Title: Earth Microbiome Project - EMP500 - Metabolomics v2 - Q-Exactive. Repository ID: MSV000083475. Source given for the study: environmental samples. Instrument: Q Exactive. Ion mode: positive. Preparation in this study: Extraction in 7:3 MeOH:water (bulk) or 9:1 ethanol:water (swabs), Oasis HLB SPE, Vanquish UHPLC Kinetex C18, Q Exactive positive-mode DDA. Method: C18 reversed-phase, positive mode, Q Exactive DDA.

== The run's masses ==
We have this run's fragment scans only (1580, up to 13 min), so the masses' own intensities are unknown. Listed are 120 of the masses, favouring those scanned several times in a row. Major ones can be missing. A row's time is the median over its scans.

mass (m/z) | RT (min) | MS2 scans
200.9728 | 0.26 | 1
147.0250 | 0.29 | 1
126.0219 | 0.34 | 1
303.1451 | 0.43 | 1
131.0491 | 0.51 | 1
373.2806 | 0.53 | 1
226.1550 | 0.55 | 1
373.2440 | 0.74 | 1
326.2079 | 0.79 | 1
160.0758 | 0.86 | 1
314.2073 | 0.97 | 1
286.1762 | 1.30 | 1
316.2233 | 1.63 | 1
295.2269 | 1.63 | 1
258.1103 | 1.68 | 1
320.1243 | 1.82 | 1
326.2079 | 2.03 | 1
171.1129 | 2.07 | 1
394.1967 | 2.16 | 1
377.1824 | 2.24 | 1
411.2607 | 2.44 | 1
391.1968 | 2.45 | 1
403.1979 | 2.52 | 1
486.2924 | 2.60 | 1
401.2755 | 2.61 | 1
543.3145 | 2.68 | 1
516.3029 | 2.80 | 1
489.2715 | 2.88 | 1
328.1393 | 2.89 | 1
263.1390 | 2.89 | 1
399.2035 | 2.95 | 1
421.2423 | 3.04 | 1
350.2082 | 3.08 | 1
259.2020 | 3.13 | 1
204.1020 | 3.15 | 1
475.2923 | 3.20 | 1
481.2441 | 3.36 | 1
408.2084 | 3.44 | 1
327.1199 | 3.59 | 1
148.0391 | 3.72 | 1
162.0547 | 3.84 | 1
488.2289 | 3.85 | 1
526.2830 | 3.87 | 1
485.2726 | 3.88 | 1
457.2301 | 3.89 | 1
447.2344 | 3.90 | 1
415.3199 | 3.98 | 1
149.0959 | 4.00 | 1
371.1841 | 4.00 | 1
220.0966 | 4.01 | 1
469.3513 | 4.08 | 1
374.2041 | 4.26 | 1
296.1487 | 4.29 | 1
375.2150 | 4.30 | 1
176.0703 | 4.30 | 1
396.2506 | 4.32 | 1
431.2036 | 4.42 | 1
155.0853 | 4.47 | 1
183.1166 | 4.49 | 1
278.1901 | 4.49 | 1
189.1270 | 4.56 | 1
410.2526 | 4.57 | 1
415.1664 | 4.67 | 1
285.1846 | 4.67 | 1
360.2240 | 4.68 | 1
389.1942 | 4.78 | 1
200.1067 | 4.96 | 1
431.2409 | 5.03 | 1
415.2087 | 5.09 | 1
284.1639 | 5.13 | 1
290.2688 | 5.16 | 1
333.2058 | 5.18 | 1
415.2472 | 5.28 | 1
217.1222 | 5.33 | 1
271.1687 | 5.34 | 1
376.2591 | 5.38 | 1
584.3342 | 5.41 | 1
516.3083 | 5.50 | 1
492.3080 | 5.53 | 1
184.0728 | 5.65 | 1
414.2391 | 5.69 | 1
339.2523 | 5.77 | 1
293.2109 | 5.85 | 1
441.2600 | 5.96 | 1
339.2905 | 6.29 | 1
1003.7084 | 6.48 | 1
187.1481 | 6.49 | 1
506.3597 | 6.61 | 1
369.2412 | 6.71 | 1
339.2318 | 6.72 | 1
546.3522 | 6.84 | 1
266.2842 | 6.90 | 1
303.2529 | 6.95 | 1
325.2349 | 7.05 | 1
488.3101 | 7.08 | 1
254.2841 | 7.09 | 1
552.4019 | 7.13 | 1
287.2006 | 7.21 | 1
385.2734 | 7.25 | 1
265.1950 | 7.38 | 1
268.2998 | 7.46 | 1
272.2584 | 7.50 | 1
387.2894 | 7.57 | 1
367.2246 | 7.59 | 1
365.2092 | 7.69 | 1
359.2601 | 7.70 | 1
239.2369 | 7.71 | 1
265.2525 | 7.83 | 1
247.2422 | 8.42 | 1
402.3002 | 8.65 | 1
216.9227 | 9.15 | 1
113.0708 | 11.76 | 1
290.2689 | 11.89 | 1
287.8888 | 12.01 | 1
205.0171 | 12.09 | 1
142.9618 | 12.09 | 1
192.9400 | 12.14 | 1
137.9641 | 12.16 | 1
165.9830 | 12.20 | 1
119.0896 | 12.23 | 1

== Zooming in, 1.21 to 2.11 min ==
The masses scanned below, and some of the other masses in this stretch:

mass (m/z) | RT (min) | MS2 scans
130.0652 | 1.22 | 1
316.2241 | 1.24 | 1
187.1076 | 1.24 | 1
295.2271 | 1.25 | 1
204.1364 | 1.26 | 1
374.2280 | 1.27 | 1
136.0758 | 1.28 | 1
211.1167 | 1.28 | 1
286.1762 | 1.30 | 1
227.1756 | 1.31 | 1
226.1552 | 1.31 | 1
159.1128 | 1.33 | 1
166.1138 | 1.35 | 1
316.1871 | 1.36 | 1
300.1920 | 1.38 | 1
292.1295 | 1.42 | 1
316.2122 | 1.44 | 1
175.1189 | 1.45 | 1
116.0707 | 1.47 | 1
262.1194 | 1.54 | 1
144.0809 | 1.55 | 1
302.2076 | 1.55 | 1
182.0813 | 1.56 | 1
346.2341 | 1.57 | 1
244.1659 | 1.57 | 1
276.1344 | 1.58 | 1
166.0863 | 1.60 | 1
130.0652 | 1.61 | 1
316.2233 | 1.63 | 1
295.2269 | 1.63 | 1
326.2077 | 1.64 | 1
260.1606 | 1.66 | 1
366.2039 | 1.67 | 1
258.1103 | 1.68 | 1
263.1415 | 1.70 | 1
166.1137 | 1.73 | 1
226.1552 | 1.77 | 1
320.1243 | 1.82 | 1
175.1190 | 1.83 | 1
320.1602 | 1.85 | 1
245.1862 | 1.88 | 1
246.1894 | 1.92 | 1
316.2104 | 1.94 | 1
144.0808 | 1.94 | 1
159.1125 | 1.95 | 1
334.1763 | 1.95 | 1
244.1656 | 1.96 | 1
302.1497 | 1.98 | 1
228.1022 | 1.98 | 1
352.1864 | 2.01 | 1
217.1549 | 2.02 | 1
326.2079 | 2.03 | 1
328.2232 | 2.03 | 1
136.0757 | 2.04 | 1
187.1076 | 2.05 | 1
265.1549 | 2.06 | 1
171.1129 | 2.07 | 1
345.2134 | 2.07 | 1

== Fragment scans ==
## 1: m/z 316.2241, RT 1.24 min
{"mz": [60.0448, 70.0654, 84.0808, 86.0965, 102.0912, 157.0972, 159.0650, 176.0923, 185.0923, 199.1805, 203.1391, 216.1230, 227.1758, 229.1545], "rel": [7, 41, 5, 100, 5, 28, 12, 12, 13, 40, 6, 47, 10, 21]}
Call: Tentative composition C15H30N3O4+. This scan alone may not settle the call.
Assigned peaks:
- 229.1545 = C11H21N2O3+
- 227.1758 = C12H23N2O2+
- 216.1230 = C10H18NO4+
- 203.1391 = C9H19N2O3+
- 199.1805 = C11H23N2O+
- 185.0923 = C8H13N2O3+
- 176.0923 = C7H14NO4+
- 159.0650 = C7H11O4+
- 157.0972 = C7H13N2O2+
- 102.0912 = C5H12NO+
- 86.0965 = C5H12N+
- 84.0808 = C5H10N+
- 70.0654 = C4H8N+
- 60.0448 = C2H6NO+

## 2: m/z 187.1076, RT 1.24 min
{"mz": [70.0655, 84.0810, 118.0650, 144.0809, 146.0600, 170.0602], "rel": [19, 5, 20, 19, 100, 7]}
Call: Tentative composition C8H15N2O3+. This scan alone may not settle the call. Some main peaks are unassigned, so the spectrum may be mixed.

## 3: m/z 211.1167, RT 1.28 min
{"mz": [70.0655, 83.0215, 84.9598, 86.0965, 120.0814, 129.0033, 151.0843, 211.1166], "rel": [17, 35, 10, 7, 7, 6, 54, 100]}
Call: Tentative composition C7H16N4NaO2+.
Assigned peaks:
- 211.1166 = precursor
- 151.0843 = C6H12N2NaO+
- 86.0965 = C5H12N+
- 70.0655 = C4H8N+

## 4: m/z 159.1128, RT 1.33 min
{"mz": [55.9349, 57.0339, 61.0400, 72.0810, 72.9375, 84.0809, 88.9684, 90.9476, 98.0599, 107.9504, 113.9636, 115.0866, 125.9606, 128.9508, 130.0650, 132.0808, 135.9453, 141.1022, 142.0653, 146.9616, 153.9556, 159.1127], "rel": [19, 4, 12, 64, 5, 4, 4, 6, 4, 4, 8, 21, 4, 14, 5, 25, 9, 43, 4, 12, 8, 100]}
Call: Likely formula C7H14N2O2 ([M+H]+, ion C7H15N2O2+).
Assigned peaks:
- 159.1127 = precursor
- 141.1022 = C7H13N2O+
- 115.0866 = C5H11N2O+
- 98.0599 = C5H8NO+
- 84.0809 = C5H10N+
- 72.0810 = C4H10N+
- 57.0339 = C3H5O+

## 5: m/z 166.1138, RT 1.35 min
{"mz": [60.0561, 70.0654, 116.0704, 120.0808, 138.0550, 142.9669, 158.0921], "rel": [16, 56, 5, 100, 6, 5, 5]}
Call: No confident match or formula.

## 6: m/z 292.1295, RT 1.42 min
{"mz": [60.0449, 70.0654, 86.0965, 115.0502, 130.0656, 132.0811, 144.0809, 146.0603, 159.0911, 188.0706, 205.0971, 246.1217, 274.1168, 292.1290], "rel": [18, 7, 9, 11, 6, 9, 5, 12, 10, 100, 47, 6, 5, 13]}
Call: [M+H]+ of C14H17N3O4; probably NC(CO)C(=O)NC(Cc1c[nH]c2ccccc12)C(=O)O or a near isomer. Class: Carboxylic acids and derivatives.
Assigned peaks:
- 292.1290 = precursor
- 205.0971 = C11H13N2O2+
- 188.0706 = C11H10NO2+
- 159.0911 = C10H11N2+
- 146.0603 = C9H8NO+
- 144.0809 = C10H10N+
- 132.0811 = C9H10N+
- 130.0656 = C9H8N+
- 115.0502 = C4H7N2O2+
- 86.0965 = C5H12N+
- 70.0654 = C4H8N+
- 60.0449 = C2H6NO+

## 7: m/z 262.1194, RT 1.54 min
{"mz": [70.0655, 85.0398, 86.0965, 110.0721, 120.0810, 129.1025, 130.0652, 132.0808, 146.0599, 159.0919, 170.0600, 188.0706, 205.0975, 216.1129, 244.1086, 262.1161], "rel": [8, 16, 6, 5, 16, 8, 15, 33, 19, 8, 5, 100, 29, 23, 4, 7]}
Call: [M+H]+ of C13H15N3O3; a weak lead is Glycyl-tryptophan, NCC(=O)NC(Cc1c[nH]c2ccccc12)C(=O)O or something close to it. Class: Carboxylic acids and derivatives.
Assigned peaks:
- 262.1161 = precursor
- 244.1086 = C13H14N3O2+
- 216.1129 = C12H14N3O+
- 205.0975 = C11H13N2O2+
- 188.0706 = C11H10NO2+
- 170.0600 = C11H8NO+
- 159.0919 = C10H11N2+
- 146.0599 = C9H8NO+
- 132.0808 = C9H10N+
- 130.0652 = C9H8N+
- 120.0810 = C8H10N+
- 110.0721 = C5H8N3+
- 86.0965 = C5H12N+
- 85.0398 = C3H5N2O+
- 70.0655 = C4H8N+

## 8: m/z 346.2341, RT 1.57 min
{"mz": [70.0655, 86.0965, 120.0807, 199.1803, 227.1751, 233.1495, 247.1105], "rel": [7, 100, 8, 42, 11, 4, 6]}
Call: [M+H]+ of C16H31N3O5; a weak lead is Leu-Leu-Thr, CC(C)CC(N)C(=O)NC(CC(C)C)C(=O)NC(C(=O)O)C(C)O or something close to it.
Assigned peaks:
- 233.1495 = C10H21N2O4+
- 227.1751 = C12H23N2O2+
- 199.1803 = C11H23N2O+
- 120.0807 = C8H10N+
- 86.0965 = C5H12N+
- 70.0655 = C4H8N+

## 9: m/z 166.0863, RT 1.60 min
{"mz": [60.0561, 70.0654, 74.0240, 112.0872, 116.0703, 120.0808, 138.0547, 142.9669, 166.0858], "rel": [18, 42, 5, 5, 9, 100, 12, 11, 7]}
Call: The ion is C9H12NO2+. This scan alone may not settle the call.
Assigned peaks:
- 166.0858 = precursor
- 138.0547 = C7H8NO2+
- 120.0808 = C8H10N+
- 116.0703 = C5H10NO2+
- 74.0240 = C2H4NO2+
- 70.0654 = C4H8N+

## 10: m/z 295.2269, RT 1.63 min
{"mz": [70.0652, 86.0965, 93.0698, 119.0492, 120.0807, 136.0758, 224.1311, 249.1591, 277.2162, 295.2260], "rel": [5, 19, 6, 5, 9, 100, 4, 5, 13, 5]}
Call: Precursor loses H2O to 277.2162. Fragments with one fitting formula: 93.0698 C7H9+, 86.0965 C5H12N+, 70.0652 C4H8N+. Commonly read as 86.0965 (leucine or isoleucine immonium), though other structures fit.

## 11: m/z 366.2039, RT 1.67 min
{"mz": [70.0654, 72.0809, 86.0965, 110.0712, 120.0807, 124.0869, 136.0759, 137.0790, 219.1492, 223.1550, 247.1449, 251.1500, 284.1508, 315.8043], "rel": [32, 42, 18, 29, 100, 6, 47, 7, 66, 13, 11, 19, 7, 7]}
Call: [M+H]+ of C18H27N3O5; a weak lead is Val-Phe-Thr, CC(C)C(N)C(=O)NC(Cc1ccccc1)C(=O)NC(C(=O)O)C(C)O or something close to it. Class: Polypeptides.
Assigned peaks:
- 247.1449 = C14H19N2O2+
- 219.1492 = C13H19N2O+
- 136.0759 = C8H10NO+
- 124.0869 = C6H10N3+
- 120.0807 = C8H10N+
- 110.0712 = C5H8N3+
- 86.0965 = C5H12N+
- 72.0809 = C4H10N+
- 70.0654 = C4H8N+

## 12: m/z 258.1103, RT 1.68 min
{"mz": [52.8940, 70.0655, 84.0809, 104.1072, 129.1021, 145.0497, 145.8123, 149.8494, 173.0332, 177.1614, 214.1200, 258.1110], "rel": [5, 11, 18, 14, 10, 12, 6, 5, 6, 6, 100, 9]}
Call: Tentative composition C13H17NNaO3+. This ion alone may not settle the call.
Assigned peaks:
- 258.1110 = precursor
- 214.1200 = C12H17NNaO+
- 145.0497 = C7H8NNaO+•
- 104.1072 = C5H14NO+
- 84.0809 = C5H10N+
- 70.0655 = C4H8N+

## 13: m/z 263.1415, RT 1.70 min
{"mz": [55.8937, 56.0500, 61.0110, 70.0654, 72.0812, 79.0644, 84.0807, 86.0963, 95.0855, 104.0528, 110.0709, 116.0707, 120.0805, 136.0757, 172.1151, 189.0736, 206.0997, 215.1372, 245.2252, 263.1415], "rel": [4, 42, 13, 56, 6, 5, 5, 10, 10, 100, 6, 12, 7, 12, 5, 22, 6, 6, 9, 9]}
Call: Likely formula C11H22N2O3S ([M+H]+, ion C11H23N2O3S+). This scan alone may not settle the call.
Assigned peaks:
- 263.1415 = precursor
- 172.1151 = C9H18NS+
- 136.0757 = C8H10NO+
- 120.0805 = C8H10N+
- 116.0707 = C5H10NO2+
- 104.0528 = C4H10NS+
- 95.0855 = C7H11+
- 86.0963 = C5H12N+
- 84.0807 = C5H10N+
- 72.0812 = C4H10N+
- 70.0654 = C4H8N+
- 61.0110 = C2H5S+
- 56.0500 = C3H6N+

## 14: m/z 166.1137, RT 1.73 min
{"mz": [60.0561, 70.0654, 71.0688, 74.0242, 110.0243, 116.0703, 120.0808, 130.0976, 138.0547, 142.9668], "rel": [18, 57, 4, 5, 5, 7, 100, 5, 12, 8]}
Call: No confident match or formula.

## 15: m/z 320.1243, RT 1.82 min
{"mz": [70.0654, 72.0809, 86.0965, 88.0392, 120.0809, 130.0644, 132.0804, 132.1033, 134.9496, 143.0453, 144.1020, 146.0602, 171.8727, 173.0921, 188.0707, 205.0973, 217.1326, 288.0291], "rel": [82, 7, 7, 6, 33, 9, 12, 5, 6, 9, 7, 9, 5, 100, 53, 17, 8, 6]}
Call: Likely formula C15H17N3O5 ([M+H]+, ion C15H18N3O5+). Class: Carboxylic acids and derivatives. This scan alone may not settle the call.
Assigned peaks:
- 217.1326 = C13H17N2O+
- 205.0973 = C11H13N2O2+
- 188.0707 = C11H10NO2+
- 173.0921 = C7H13N2O3+
- 146.0602 = C9H8NO+
- 144.1020 = C7H14NO2+
- 143.0453 = C5H7N2O3+
- 132.0804 = C9H10N+
- 130.0644 = C9H8N+
- 120.0809 = C8H10N+
- 88.0392 = C3H6NO2+
- 86.0965 = C5H12N+
- 72.0809 = C4H10N+
- 70.0654 = C4H8N+
Chance of each structure for C15H17N3O5 [M+H]+:
- aspartyltryptophan, NC(CC(=O)O)C(=O)NC(Cc1c[nH]c2ccccc12)C(=O)O (44%)
- NC(CC(=O)NC(Cc1c[nH]c2ccccc12)C(=O)O)C(=O)O (3%)
- not listed (53%)

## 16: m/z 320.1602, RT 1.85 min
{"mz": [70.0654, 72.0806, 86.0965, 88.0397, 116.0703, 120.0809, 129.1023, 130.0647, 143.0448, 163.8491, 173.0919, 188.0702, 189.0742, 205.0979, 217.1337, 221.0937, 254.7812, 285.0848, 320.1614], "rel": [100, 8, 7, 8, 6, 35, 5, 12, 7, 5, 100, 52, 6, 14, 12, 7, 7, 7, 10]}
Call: [M+H]+ of C16H21N3O4; a weak lead is Phe-Pro-Gly, NC(Cc1ccccc1)C(=O)N1CCCC1C(=O)NCC(=O)O or something close to it. Class: Carboxylic acids and derivatives.
Assigned peaks:
- 320.1614 = precursor
- 217.1337 = C13H17N2O+
- 205.0979 = C11H13N2O2+
- 188.0702 = C11H10NO2+
- 173.0919 = C7H13N2O3+
- 143.0448 = C5H7N2O3+
- 130.0647 = C9H8N+
- 129.1023 = C6H13N2O+
- 120.0809 = C8H10N+
- 116.0703 = C5H10NO2+
- 88.0397 = C3H6NO2+
- 86.0965 = C5H12N+
- 72.0806 = C4H10N+
- 70.0654 = C4H8N+

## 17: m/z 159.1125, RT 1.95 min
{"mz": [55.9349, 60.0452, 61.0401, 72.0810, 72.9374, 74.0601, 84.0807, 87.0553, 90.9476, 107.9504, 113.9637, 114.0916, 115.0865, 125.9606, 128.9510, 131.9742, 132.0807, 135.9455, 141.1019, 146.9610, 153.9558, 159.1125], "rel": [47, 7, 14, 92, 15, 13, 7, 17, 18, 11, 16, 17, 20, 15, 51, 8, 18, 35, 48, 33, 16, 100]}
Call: Likely formula C7H14N2O2 ([M+H]+, ion C7H15N2O2+).

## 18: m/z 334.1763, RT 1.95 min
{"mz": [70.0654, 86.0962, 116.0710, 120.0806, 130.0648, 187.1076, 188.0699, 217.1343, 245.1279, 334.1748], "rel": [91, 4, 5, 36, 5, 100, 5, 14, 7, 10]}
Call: [M+H]+ of C17H23N3O4; a weak lead is Phe-Pro-Ala, CC(NC(=O)C1CCCN1C(=O)C(N)Cc1ccccc1)C(=O)O or something close to it. Class: Polypeptides.
Assigned peaks:
- 334.1748 = precursor
- 245.1279 = C14H17N2O2+
- 217.1343 = C13H17N2O+
- 188.0699 = C11H10NO2+
- 187.1076 = C8H15N2O3+
- 130.0648 = C9H8N+
- 120.0806 = C8H10N+
- 116.0710 = C5H10NO2+
- 86.0962 = C5H12N+
- 70.0654 = C4H8N+
Chance of each structure for C17H23N3O4 [M+H]+:
- Phe-Pro-Ala, CC(NC(=O)C1CCCN1C(=O)C(N)Cc1ccccc1)C(=O)O (45%)
- not listed (55%)

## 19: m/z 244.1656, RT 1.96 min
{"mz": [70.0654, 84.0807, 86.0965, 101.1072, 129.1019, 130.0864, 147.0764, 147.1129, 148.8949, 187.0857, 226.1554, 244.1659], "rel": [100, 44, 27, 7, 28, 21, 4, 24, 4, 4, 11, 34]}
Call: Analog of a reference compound (CCCC=CC(=O)NC(CCCCN)C(=O)O); mass difference +0.9952, +N -CH. 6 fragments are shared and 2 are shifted. Formula C11H21N3O3, [M+H]+. The link is tentative.
Assigned peaks:
- 244.1659 = precursor
- 226.1554 = C11H20N3O2+
- 147.1129 = C6H15N2O2+
- 130.0864 = C6H12NO2+
- 129.1019 = C6H13N2O+
- 101.1072 = C5H13N2+
- 86.0965 = C5H12N+
- 84.0807 = C5H10N+
- 70.0654 = C4H8N+

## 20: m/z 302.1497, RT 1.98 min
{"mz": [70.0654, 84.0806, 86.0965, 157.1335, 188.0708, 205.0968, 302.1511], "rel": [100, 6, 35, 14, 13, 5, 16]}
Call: [M+H]+ of C16H19N3O3; probably prolyltryptophan, O=C(O)C(Cc1c[nH]c2ccccc12)NC(=O)C1CCCN1 or a near isomer. Class: Carboxylic acids and derivatives.
Assigned peaks:
- 302.1511 = precursor
- 205.0968 = C11H13N2O2+
- 188.0708 = C11H10NO2+
- 86.0965 = C5H12N+
- 84.0806 = C5H10N+
- 70.0654 = C4H8N+

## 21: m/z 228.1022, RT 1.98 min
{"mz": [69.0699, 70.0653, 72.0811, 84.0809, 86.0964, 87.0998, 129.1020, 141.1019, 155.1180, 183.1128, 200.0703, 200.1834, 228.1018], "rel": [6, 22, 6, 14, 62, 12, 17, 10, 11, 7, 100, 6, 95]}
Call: Tentative composition C14H14NO2+.
Assigned peaks:
- 228.1018 = precursor
- 200.0703 = C12H10NO2+
- 70.0653 = C4H8N+
- 69.0699 = C5H9+

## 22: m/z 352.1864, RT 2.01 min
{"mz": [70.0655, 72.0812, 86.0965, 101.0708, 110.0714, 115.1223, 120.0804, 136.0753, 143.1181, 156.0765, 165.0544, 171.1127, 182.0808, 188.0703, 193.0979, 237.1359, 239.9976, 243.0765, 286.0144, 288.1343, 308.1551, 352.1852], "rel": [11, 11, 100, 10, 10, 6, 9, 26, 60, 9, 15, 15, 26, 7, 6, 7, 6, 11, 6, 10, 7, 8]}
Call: Likely formula C17H25N3O5 ([M+H]+, ion C17H26N3O5+). Class: Polypeptides.
Assigned peaks:
- 352.1852 = precursor
- 288.1343 = C15H18N3O3+
- 193.0979 = C10H13N2O2+
- 188.0703 = C11H10NO2+
- 182.0808 = C9H12NO3+
- 171.1127 = C8H15N2O2+
- 165.0544 = C9H9O3+
- 156.0765 = C6H10N3O2+
- 143.1181 = C7H15N2O+
- 136.0753 = C8H10NO+
- 120.0804 = C8H10N+
- 115.1223 = C6H15N2+
- 110.0714 = C5H8N3+
- 101.0708 = C4H9N2O+
- 86.0965 = C5H12N+
- 72.0812 = C4H10N+
- 70.0655 = C4H8N+
Chance of each structure for C17H25N3O5 [M+H]+:
- Ile-Gly-Tyr, CCC(C)C(N)C(=O)NCC(=O)NC(Cc1ccc(O)cc1)C(=O)O (47%)
- Gly-Leu-Tyr, CC(C)CC(NC(=O)CN)C(=O)NC(Cc1ccc(O)cc1)C(=O)O (5%)
- Leu-Gly-Tyr, CC(C)CC(N)C(=O)NCC(=O)NC(Cc1ccc(O)cc1)C(=O)O (3%)
- not listed (45%)

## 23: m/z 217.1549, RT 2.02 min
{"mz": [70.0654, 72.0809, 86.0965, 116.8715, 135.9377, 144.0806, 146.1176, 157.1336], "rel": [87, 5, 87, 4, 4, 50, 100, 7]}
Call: Likely formula C10H20N2O3 ([M+H]+, ion C10H21N2O3+). Class: Carboxylic acids and derivatives.
Assigned peaks:
- 157.1336 = C8H17N2O+
- 146.1176 = C7H16NO2+
- 86.0965 = C5H12N+
- 72.0809 = C4H10N+
- 70.0654 = C4H8N+

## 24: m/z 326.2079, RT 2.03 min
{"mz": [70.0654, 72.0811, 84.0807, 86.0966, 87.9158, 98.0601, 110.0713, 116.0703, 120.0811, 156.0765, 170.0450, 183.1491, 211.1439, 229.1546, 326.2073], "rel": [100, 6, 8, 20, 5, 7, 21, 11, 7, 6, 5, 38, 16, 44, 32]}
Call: [M+H]+ of C16H27N3O4; a weak lead is Pro-Ile-Pro, CCC(C)C(NC(=O)C1CCCN1)C(=O)N1CCCC1C(=O)O or something close to it.
Assigned peaks:
- 326.2073 = precursor
- 229.1546 = C11H21N2O3+
- 211.1439 = C11H19N2O2+
- 183.1491 = C10H19N2O+
- 170.0450 = C7H8NO4+
- 156.0765 = C6H10N3O2+
- 120.0811 = C8H10N+
- 116.0703 = C5H10NO2+
- 110.0713 = C5H8N3+
- 98.0601 = C5H8NO+
- 86.0966 = C5H12N+
- 84.0807 = C5H10N+
- 72.0811 = C4H10N+
- 70.0654 = C4H8N+
Chance of each structure for C16H27N3O4 [M+H]+:
- Pro-Ile-Pro, CCC(C)C(NC(=O)C1CCCN1)C(=O)N1CCCC1C(=O)O (39%)
- Pro-Leu-Pro, CC(C)CC(NC(=O)C1CCCN1)C(=O)N1CCCC1C(=O)O (7%)
- Ile-Pro-Pro, CCC(C)C(N)C(=O)N1CCCC1C(=O)N1CCCC1C(=O)O (4%)
- not listed (50%)

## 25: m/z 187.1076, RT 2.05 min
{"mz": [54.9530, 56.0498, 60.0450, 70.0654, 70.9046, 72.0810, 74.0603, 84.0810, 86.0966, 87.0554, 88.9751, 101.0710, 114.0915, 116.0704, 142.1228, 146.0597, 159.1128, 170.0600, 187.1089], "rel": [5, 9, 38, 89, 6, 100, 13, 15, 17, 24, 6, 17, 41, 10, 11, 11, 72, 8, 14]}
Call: The ion is C8H15N2O3+.
Assigned peaks:
- 187.1089 = precursor
- 159.1128 = C7H15N2O2+
- 116.0704 = C5H10NO2+
- 114.0915 = C6H12NO+
- 101.0710 = C4H9N2O+
- 87.0554 = C3H7N2O+
- 86.0966 = C5H12N+
- 84.0810 = C5H10N+
- 74.0603 = C3H8NO+
- 72.0810 = C4H10N+
- 70.0654 = C4H8N+
- 60.0450 = C2H6NO+
- 56.0498 = C3H6N+
Chance of each structure for C8H14N2O3 [M+H]+:
- 3-(hydroxymethyl)-6-propan-2-ylpiperazine-2,5-dione, CC(C)C1NC(=O)C(CO)NC1=O (26%)
- not listed (74%)

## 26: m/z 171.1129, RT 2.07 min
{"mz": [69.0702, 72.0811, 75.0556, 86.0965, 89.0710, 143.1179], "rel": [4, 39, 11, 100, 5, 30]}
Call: The ion is C8H15N2O2+. Class: Carboxylic acids and derivatives.
Assigned peaks:
- 143.1179 = C7H15N2O+
- 89.0710 = C3H9N2O+
- 86.0965 = C5H12N+
- 75.0556 = C2H7N2O+
- 72.0811 = C4H10N+
- 69.0702 = C5H9+

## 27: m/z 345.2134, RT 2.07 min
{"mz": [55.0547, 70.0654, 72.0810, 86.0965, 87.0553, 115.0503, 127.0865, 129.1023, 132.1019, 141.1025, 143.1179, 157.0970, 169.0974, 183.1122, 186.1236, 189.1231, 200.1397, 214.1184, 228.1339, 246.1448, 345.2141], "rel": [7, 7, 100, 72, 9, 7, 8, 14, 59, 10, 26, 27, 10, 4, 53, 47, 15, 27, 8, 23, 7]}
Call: Likely formula C15H28N4O5 ([M+H]+, ion C15H29N4O5+). Class: Polypeptides.
Assigned peaks:
- 345.2141 = precursor
- 246.1448 = C10H20N3O4+
- 228.1339 = C10H18N3O3+
- 214.1184 = C9H16N3O3+
- 200.1397 = C9H18N3O2+
- 189.1231 = C8H17N2O3+
- 186.1236 = C8H16N3O2+
- 183.1122 = C9H15N2O2+
- 169.0974 = C8H13N2O2+
- 157.0970 = C7H13N2O2+
- 143.1179 = C7H15N2O+
- 141.1025 = C7H13N2O+
- 132.1019 = C6H14NO2+
- 129.1023 = C6H13N2O+
- 127.0865 = C6H11N2O+
- 115.0503 = C4H7N2O2+
- 87.0553 = C3H7N2O+
- 86.0965 = C5H12N+
- 72.0810 = C4H10N+
- 70.0654 = C4H8N+
- 55.0547 = C4H7+

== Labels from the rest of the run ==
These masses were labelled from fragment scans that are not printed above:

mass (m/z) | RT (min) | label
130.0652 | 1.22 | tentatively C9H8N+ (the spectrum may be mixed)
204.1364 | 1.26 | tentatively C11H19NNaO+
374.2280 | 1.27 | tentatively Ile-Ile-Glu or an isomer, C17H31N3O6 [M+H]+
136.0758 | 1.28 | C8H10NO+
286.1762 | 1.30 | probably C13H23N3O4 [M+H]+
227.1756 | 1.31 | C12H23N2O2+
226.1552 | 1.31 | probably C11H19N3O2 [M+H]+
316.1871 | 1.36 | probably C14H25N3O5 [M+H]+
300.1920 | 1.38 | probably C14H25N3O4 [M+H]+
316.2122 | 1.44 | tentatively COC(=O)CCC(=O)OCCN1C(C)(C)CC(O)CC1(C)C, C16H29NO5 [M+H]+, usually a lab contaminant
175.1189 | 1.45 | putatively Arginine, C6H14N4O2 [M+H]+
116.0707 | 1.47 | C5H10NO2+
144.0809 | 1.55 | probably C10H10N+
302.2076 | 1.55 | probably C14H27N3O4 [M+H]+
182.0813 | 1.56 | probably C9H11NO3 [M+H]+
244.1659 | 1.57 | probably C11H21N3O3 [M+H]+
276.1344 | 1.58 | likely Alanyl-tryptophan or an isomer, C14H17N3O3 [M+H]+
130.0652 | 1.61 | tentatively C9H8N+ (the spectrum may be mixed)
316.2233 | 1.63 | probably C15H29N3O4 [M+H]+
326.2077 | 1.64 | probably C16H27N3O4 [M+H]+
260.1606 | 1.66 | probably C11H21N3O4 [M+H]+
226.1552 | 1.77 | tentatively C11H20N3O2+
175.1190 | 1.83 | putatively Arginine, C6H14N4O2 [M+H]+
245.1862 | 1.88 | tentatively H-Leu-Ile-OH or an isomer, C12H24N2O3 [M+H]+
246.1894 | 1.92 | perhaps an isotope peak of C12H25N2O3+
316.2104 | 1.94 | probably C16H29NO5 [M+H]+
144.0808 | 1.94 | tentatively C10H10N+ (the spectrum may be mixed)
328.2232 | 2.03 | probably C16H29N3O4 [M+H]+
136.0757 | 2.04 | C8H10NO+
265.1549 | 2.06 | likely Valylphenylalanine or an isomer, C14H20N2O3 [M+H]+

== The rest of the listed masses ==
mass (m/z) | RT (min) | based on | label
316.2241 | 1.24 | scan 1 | tentatively C15H30N3O4+
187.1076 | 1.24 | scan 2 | tentatively C8H15N2O3+ (the spectrum may be mixed)
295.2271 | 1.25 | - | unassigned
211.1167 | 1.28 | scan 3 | tentatively C7H16N4NaO2+
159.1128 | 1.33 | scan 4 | probably C7H14N2O2 [M+H]+
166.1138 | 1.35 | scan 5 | unassigned
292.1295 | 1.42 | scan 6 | likely NC(CO)C(=O)NC(Cc1c[nH]c2ccccc12)C(=O)O or an isomer, C14H17N3O4 [M+H]+
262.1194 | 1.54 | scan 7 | tentatively Glycyl-tryptophan or an isomer, C13H15N3O3 [M+H]+
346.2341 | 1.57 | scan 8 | tentatively Leu-Leu-Thr or an isomer, C16H31N3O5 [M+H]+
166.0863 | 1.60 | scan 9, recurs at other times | probably C9H12NO2+ (perhaps background, or a peak's tail)
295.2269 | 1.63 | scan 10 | unassigned
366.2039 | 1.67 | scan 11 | tentatively Val-Phe-Thr or an isomer, C18H27N3O5 [M+H]+
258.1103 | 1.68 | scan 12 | tentatively C13H17NNaO3+
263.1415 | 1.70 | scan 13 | probably C11H22N2O3S [M+H]+
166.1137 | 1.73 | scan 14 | unassigned
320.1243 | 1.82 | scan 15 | probably C15H17N3O5 [M+H]+
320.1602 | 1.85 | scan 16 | tentatively Phe-Pro-Gly or an isomer, C16H21N3O4 [M+H]+
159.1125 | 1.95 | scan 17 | probably C7H14N2O2 [M+H]+
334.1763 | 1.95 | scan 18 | tentatively Phe-Pro-Ala or an isomer, C17H23N3O4 [M+H]+
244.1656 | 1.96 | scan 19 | probably C11H21N3O3 [M+H]+
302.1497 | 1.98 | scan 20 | likely prolyltryptophan or an isomer, C16H19N3O3 [M+H]+
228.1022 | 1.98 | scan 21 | tentatively C14H14NO2+
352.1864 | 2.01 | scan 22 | probably C17H25N3O5 [M+H]+
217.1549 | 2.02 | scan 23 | probably C10H20N2O3 [M+H]+
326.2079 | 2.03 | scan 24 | tentatively Pro-Ile-Pro or an isomer, C16H27N3O4 [M+H]+
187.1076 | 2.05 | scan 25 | C8H15N2O3+
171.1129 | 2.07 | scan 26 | C8H15N2O2+
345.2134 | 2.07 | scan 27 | probably C15H28N4O5 [M+H]+